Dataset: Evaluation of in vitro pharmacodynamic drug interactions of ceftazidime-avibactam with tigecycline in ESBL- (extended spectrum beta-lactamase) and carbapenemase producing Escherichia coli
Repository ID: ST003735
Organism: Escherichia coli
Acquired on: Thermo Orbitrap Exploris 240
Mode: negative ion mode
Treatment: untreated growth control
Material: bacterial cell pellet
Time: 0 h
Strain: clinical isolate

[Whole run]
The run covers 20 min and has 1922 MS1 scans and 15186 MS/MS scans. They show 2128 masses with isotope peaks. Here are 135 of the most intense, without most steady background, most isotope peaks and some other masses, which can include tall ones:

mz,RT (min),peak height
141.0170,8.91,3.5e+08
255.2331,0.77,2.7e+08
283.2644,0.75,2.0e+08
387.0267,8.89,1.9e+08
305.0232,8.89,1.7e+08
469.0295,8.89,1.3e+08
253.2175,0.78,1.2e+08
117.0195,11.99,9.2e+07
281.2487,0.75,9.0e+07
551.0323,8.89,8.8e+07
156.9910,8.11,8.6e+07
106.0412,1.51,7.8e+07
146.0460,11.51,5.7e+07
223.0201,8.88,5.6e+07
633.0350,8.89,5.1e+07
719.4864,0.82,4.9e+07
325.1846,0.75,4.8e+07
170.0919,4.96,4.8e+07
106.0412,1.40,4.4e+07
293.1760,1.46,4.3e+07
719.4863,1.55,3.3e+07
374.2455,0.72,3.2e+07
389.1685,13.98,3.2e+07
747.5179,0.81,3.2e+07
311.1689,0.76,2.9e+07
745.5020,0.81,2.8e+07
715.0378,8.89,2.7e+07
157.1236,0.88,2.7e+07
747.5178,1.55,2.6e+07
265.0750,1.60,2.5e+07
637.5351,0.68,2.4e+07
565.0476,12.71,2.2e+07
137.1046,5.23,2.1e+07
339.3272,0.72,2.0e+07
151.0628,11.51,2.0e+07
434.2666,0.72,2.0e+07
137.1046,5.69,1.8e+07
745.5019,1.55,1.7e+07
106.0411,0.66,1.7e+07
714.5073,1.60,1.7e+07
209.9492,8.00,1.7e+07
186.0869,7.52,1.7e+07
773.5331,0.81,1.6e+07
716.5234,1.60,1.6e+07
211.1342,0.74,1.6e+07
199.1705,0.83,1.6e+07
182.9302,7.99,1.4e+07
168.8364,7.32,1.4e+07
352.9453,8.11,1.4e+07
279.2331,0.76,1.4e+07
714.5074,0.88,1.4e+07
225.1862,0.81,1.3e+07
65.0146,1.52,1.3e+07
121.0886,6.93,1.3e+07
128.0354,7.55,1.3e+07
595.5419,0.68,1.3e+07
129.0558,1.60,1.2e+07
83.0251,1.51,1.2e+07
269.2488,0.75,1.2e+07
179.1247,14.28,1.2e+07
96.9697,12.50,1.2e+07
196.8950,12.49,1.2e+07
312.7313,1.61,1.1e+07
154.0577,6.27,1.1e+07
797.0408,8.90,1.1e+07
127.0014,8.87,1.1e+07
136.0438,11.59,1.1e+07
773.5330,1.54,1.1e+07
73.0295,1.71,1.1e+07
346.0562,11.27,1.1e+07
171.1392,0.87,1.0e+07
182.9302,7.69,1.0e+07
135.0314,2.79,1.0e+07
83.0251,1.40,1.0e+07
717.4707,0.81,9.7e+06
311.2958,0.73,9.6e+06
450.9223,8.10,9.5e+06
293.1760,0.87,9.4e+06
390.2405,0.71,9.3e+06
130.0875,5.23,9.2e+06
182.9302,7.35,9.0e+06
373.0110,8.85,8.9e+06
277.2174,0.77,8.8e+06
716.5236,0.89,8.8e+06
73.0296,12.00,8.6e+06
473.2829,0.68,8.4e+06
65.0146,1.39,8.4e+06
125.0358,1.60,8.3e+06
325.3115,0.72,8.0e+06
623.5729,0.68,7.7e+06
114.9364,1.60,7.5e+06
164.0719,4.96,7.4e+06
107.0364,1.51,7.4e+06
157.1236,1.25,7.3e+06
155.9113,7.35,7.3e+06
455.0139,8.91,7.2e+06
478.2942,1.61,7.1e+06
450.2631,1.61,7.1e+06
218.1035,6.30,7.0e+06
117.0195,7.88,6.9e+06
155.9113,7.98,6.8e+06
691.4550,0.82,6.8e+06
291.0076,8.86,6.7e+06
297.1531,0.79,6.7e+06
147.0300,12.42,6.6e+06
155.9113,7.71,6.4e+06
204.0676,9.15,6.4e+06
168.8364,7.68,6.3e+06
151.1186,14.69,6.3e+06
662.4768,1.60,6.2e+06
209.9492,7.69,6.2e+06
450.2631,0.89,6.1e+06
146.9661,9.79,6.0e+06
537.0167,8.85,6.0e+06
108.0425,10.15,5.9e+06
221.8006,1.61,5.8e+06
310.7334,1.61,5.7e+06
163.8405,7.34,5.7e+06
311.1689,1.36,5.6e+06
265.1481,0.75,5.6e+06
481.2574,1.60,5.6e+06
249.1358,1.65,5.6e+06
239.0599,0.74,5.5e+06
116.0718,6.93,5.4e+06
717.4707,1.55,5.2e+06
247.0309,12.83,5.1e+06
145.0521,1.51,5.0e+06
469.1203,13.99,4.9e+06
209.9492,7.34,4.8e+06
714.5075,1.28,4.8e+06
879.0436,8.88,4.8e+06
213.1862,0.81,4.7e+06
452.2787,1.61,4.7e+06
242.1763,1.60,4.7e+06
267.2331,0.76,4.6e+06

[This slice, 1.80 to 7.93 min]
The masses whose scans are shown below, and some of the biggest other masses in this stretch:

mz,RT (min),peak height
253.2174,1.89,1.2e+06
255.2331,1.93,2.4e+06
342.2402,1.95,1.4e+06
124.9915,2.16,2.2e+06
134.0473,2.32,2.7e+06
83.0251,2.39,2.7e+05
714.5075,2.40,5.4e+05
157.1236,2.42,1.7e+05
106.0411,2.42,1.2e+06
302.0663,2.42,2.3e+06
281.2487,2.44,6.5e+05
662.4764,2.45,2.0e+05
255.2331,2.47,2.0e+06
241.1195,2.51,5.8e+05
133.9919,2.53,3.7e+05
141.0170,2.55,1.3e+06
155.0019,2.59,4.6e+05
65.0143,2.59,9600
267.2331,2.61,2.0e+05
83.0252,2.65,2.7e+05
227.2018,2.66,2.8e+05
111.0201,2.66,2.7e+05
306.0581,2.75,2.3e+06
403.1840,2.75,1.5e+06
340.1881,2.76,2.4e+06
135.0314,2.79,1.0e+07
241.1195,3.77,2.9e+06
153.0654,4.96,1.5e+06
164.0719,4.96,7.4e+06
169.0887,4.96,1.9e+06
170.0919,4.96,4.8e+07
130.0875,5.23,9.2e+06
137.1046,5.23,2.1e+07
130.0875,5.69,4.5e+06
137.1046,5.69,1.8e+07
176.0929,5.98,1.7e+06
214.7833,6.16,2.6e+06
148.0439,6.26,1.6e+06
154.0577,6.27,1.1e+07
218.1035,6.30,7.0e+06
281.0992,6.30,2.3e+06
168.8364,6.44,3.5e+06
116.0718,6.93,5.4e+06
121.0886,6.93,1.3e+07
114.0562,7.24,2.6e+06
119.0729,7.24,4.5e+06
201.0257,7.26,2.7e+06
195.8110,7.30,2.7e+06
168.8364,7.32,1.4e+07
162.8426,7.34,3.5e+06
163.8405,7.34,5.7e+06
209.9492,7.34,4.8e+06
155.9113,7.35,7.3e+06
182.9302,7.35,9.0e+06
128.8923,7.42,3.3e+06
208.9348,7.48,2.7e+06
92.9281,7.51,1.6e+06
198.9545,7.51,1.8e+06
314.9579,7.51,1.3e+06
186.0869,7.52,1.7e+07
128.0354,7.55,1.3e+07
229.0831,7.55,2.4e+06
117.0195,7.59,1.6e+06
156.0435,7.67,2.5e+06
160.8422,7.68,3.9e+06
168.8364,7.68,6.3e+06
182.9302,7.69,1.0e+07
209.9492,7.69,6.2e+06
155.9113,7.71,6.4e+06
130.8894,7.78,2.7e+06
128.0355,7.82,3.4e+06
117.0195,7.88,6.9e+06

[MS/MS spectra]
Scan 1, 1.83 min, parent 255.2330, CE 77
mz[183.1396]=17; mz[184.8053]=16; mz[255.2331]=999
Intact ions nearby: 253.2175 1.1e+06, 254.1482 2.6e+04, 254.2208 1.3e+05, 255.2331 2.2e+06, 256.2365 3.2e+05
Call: The ion is C16H31O2-. A better scan would help confirm this.
Fragment ions: 183.1396 C11H19O2- (C5H12 lost) | 255.2331 precursor
Candidates for C16H32O2 [M-H]-, with the chance of each: Palmitic acid, CCCCCCCCCCCCCCCC(=O)O, p=0.30 | something else, p=0.70

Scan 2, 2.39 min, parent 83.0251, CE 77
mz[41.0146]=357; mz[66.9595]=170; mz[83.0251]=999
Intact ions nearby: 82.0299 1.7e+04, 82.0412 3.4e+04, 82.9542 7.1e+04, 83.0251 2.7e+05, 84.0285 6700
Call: The ion is C3H3N2O-.

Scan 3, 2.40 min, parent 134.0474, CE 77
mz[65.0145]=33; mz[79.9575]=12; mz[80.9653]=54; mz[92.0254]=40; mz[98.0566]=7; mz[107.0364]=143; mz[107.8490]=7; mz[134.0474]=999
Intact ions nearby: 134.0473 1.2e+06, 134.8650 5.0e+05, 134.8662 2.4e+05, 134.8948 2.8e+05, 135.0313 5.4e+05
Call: Adenine, Nc1nc[nH]c2ncnc1-2; C5H5N5, [M-H]-. No standard was run.
Fragment ions: 65.0145 C3HN2- (C2H3N3 lost) | 92.0254 C4H2N3- (CH2N2 lost) | 107.0364 C4H3N4- (HCN lost) | 134.0474 precursor
Candidates for C5H5N5 [M-H]-, with the chance of each: Adenine, Nc1nc[nH]c2ncnc1-2, p=0.91 | something else, p=0.09

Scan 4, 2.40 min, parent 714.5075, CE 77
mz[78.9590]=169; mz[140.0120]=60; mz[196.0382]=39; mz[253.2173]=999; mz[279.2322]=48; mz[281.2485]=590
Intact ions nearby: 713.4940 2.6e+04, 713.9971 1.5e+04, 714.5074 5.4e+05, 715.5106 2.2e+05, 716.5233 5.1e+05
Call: phosphatidylethanolamine; PE 16:1_18:1; C39H74NO8P; [M-H]-.
Fragment ions: 78.9590 O3P- | 140.0120 C2H7NO4P- | 253.2173 C16H29O2- | 281.2485 C18H33O2-

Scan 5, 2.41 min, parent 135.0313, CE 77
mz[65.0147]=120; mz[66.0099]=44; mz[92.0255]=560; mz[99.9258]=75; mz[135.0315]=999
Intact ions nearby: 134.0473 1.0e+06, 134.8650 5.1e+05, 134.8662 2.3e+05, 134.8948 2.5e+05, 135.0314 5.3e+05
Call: The ion is C5H3N4O-.
Fragment ions: 65.0147 C3HN2- (C2H2N2O lost) | 92.0255 C4H2N3- (HNCO lost) | 135.0315 precursor

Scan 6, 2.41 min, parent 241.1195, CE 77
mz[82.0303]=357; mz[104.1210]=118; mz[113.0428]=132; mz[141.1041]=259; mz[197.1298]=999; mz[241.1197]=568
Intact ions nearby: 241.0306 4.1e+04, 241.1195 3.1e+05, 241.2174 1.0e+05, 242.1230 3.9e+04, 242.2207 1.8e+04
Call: Likely formula C11H18N2O4 ([M-H]-, ion C11H17N2O4-).
Fragment ions: 82.0303 C4H4NO- | 141.1041 C7H13N2O- | 197.1298 C10H17N2O2- (CO2 lost) | 241.1197 precursor
Candidates for C11H18N2O4 [M-H]-, with the chance of each: Pyroglutamylleucine, CC(C)CC(NC(=O)C1CCC(=O)N1)C(=O)O, p=0.43 | PyroglutamylIsoleucine, CCC(C)C(NC(=O)C1CCC(=O)N1)C(=O)O, p=0.16 | 2-[(5-oxopyrrolidine-2-carbonyl)amino]hexanoic acid, CCCCC(NC(=O)C1CCC(=O)N1)C(=O)O, p=0.08 | something else, p=0.33

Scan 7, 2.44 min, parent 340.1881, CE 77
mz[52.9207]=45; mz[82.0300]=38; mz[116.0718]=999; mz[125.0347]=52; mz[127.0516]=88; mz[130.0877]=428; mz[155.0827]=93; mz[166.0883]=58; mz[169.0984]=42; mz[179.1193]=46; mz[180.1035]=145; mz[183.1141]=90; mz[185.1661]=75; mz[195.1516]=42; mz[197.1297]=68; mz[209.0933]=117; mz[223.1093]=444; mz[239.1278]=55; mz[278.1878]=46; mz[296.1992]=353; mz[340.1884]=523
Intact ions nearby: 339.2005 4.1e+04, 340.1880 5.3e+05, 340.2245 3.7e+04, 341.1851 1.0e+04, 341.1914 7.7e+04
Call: The ion is C16H26N3O5-.
Fragment ions: 116.0718 C5H10NO2- | 127.0516 C5H7N2O2- | 130.0877 C6H12NO2- | 155.0827 C7H11N2O2- | 166.0883 C9H12NO2- | 169.0984 C8H13N2O2- | 179.1193 C10H15N2O- | 180.1035 C10H14NO2- | 183.1141 C9H15N2O2- | 185.1661 C10H21N2O- | 197.1297 C10H17N2O2- | 209.0933 C10H13N2O3- | 223.1093 C11H15N2O3- | 278.1878 C15H24N3O2- (CH2O3 lost) | 296.1992 C15H26N3O3- (CO2 lost) | 340.1884 precursor

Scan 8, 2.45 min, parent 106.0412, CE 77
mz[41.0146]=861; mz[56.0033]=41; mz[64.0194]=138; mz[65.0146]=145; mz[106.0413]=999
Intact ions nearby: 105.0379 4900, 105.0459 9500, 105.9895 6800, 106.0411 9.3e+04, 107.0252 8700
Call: The ion is C5H4N3-. Possibly formed in the source.
Fragment ions: 64.0194 C4H2N- (CH2N2 lost) | 65.0146 C3HN2- (C2H3N lost) | 106.0413 precursor

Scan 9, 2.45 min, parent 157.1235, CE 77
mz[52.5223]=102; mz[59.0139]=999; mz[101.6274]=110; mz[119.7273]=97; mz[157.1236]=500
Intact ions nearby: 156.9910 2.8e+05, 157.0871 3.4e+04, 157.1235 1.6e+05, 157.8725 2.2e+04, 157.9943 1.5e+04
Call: Likely formula C9H18O2 ([M-H]-, ion C9H17O2-). A better scan would help confirm this. The spectrum may be mixed.
Fragment ions: 59.0139 C2H3O2- (C7H14 lost) | 157.1236 precursor
Candidates for C9H18O2 [M-H]-, with the chance of each: Heptyl acetate, CCCCCCCOC(C)=O, p=0.29 | something else, p=0.71

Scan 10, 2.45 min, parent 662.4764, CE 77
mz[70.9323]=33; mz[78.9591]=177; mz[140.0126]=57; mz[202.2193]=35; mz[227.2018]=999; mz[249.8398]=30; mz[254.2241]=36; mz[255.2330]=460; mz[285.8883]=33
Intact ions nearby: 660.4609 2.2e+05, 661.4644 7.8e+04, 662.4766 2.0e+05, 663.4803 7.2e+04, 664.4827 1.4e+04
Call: Level 3: PE 14:0_16:0 | C35H70NO8P | [M-H]-.
Fragment ions: 78.9591 O3P- | 140.0126 C2H7NO4P- | 227.2018 C14H27O2- | 255.2330 C16H31O2-

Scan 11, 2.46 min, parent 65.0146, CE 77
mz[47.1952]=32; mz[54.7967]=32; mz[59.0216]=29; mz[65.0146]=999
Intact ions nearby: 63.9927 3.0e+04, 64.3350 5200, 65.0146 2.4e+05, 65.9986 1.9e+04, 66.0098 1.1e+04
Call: The ion is C3HN2-. A better scan would help confirm this.

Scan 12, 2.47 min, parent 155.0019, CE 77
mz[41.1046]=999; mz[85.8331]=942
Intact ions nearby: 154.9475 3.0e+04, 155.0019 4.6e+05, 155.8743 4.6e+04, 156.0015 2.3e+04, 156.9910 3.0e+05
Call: Tentative composition C3H7O5S-. A better scan would help confirm this. Some main peaks are unassigned, so the spectrum may be mixed.

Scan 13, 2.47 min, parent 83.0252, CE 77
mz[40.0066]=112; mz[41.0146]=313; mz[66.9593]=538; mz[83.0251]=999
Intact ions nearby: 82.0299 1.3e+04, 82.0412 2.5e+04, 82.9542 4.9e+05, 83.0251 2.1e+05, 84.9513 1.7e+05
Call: Likely formula C3H4N2O ([M-H]-, ion C3H3N2O-). The spectrum may be mixed.

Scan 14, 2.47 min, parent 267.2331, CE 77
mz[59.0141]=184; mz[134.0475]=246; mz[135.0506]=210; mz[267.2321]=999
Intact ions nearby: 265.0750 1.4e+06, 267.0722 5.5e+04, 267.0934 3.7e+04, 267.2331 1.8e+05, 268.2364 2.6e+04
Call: The ion is C17H31O2-. A better scan would help confirm this.

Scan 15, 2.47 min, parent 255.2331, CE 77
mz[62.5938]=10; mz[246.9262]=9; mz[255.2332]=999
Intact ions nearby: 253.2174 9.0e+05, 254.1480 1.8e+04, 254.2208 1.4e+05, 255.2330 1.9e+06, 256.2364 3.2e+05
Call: The ion is C16H31O2-. A better scan would help confirm this.

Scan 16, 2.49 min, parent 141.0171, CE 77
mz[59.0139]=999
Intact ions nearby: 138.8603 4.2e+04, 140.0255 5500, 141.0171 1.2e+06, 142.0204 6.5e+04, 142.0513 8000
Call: The ion is C4H6NaO4-. Another ion of the same compound would help confirm this.
Fragment ions: 59.0139 C2H3O2- (C2H3NaO2 lost)

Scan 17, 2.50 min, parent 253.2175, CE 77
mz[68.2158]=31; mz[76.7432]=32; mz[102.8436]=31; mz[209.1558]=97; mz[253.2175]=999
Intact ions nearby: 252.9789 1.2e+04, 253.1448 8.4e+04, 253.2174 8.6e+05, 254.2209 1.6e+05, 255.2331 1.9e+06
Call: Likely formula C16H30O2 ([M-H]-, ion C16H29O2-). A better scan would help confirm this.
Fragment ions: 209.1558 C13H21O2- (C3H8 lost) | 253.2175 precursor

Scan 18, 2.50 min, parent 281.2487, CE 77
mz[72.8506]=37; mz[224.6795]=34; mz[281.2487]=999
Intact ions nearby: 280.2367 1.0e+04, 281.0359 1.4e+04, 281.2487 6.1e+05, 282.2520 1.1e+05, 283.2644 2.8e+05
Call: The ion is C18H33O2-. A better scan would help confirm this.

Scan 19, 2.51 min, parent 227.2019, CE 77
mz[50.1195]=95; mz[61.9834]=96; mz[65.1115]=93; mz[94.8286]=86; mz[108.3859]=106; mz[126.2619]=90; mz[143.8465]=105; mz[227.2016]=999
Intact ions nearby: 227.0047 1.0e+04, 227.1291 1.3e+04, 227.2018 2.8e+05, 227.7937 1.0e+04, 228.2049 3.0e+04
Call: The ion is C14H27O2-. A better scan would help confirm this.

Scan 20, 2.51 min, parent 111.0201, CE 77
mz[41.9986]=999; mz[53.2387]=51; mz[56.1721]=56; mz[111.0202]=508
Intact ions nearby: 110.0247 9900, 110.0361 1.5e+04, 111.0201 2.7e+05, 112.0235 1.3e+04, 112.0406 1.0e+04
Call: The ion is C4H3N2O2-. A better scan would help confirm this.
Fragment ions: 41.9986 CNO- (C3H3NO lost) | 111.0202 precursor

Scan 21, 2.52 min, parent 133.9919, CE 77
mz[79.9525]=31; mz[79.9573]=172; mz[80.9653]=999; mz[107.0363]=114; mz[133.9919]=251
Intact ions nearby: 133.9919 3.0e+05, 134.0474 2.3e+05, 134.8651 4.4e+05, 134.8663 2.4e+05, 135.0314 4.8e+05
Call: Likely 2-cyanoethanesulfonic acid, N#CCCS(=O)(=O)O (C3H5NO3S, [M-H]-).
Fragment ions: 80.9653 HO3S- (C3H3N lost) | 133.9919 precursor
Candidates for C3H5NO3S [M-H]-, with the chance of each: 2-cyanoethanesulfonic acid, N#CCCS(=O)(=O)O, p=0.78 | something else, p=0.22

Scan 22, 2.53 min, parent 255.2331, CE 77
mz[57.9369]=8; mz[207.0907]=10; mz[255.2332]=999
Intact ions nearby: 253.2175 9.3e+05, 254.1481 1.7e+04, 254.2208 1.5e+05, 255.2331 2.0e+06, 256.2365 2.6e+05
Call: The ion is C16H31O2-. A better scan would help confirm this.

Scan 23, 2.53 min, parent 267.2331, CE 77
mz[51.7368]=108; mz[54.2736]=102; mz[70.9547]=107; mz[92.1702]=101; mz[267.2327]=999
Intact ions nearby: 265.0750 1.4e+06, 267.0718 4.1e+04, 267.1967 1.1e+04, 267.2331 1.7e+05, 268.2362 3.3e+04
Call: Tentative composition C17H31O2-. A better scan would help confirm this.

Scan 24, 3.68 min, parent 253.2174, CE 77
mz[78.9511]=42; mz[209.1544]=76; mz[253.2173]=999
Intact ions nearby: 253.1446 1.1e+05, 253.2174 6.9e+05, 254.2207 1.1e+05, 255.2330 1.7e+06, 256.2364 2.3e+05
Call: Likely formula C16H30O2 ([M-H]-, ion C16H29O2-). A better scan would help confirm this.
Fragment ions: 209.1544 C13H21O2- (C3H8 lost) | 253.2173 precursor

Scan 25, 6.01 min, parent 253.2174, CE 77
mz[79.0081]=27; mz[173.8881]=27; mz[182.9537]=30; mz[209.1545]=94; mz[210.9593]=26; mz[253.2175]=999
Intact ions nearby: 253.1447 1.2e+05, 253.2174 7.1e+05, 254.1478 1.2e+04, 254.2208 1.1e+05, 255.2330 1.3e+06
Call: Likely formula C16H30O2 ([M-H]-, ion C16H29O2-).

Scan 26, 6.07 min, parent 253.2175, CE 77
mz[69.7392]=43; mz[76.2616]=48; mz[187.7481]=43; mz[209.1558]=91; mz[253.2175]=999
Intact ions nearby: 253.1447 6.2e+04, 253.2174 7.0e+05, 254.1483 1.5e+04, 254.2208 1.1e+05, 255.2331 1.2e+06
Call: The ion is C16H29O2-. A better scan would help confirm this.

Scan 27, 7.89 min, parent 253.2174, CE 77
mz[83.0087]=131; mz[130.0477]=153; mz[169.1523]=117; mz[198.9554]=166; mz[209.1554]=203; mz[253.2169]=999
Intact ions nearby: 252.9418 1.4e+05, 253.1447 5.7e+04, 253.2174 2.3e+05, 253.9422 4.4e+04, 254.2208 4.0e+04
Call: Likely formula C16H30O2 ([M-H]-, ion C16H29O2-). The spectrum may be mixed.

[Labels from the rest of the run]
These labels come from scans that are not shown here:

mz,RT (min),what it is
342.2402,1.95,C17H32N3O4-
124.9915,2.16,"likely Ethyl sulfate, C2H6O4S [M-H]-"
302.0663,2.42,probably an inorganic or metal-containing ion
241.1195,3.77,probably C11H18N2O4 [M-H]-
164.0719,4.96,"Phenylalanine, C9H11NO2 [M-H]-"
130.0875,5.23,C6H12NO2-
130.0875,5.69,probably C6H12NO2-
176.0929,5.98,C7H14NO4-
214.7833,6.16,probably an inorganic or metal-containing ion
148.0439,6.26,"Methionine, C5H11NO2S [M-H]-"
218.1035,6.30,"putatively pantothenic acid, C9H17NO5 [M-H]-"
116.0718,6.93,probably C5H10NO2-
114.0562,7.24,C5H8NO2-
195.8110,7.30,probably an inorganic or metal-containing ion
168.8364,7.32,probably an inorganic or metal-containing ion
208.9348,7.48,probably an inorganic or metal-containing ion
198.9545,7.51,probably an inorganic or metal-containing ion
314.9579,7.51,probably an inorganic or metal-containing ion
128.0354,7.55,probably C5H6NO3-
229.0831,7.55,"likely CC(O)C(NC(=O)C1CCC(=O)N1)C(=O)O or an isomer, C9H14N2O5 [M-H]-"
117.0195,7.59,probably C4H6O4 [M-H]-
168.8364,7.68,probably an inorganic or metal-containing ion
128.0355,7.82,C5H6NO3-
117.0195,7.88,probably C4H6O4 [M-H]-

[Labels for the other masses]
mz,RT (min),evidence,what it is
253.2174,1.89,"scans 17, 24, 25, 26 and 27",probably C16H30O2 [M-H]-
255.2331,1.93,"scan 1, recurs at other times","probably C16H31O2- (perhaps background, or a peak's tail)"
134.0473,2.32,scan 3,"Adenine, C5H5N5 [M-H]-"
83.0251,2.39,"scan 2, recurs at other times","C3H3N2O- (perhaps background, or a peak's tail)"
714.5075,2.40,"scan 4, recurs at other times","PE 16:1_18:1, C39H74NO8P [M-H]- (perhaps background, or a peak's tail)"
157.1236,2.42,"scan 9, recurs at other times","probably C9H18O2 [M-H]- (the spectrum may be mixed) (perhaps background, or a peak's tail)"
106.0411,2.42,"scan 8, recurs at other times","C5H4N3- (perhaps background, or a peak's tail)"
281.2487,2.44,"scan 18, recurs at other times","probably C18H33O2- (perhaps background, or a peak's tail)"
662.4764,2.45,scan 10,"PE 14:0_16:0, C35H70NO8P [M-H]-"
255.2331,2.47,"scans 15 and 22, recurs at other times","probably C16H31O2- (perhaps background, or a peak's tail)"
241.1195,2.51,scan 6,probably C11H18N2O4 [M-H]-
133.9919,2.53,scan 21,"likely 2-cyanoethanesulfonic acid, C3H5NO3S [M-H]-"
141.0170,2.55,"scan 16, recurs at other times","probably C4H6NaO4- (perhaps background, or a peak's tail)"
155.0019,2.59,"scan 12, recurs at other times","tentatively C3H7O5S- (the spectrum may be mixed) (perhaps background, or a peak's tail)"
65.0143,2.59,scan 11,probably C3HN2-
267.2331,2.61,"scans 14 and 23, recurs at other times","probably C17H31O2- (perhaps background, or a peak's tail)"
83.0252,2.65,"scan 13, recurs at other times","probably C3H4N2O [M-H]- (the spectrum may be mixed) (perhaps background, or a peak's tail)"
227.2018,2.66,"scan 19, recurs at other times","probably C14H27O2- (perhaps background, or a peak's tail)"
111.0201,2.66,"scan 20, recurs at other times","probably C4H3N2O2- (perhaps background, or a peak's tail)"
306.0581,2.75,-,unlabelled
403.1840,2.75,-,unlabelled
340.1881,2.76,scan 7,C16H26N3O5-
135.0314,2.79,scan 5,C5H3N4O-
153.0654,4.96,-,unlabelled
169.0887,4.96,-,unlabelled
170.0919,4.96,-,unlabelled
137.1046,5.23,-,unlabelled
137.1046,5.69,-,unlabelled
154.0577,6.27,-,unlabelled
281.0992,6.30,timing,probably [M+NO3]- of the molecule that gives 218.1035 (putatively pantothenic acid)
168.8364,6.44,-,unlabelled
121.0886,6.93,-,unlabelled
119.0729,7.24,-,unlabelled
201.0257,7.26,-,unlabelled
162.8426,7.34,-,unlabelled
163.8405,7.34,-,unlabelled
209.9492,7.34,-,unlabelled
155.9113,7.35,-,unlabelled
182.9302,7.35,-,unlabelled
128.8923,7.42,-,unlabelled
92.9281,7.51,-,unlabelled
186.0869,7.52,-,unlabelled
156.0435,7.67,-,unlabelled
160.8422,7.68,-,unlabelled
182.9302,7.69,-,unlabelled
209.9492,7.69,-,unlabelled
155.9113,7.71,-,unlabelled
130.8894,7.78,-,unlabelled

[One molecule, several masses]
- At 6.30 min, 2 masses probably come from one molecule, putatively pantothenic acid (C9H17NO5): 218.1035 [M-H]- and 281.0992 [M+NO3]-.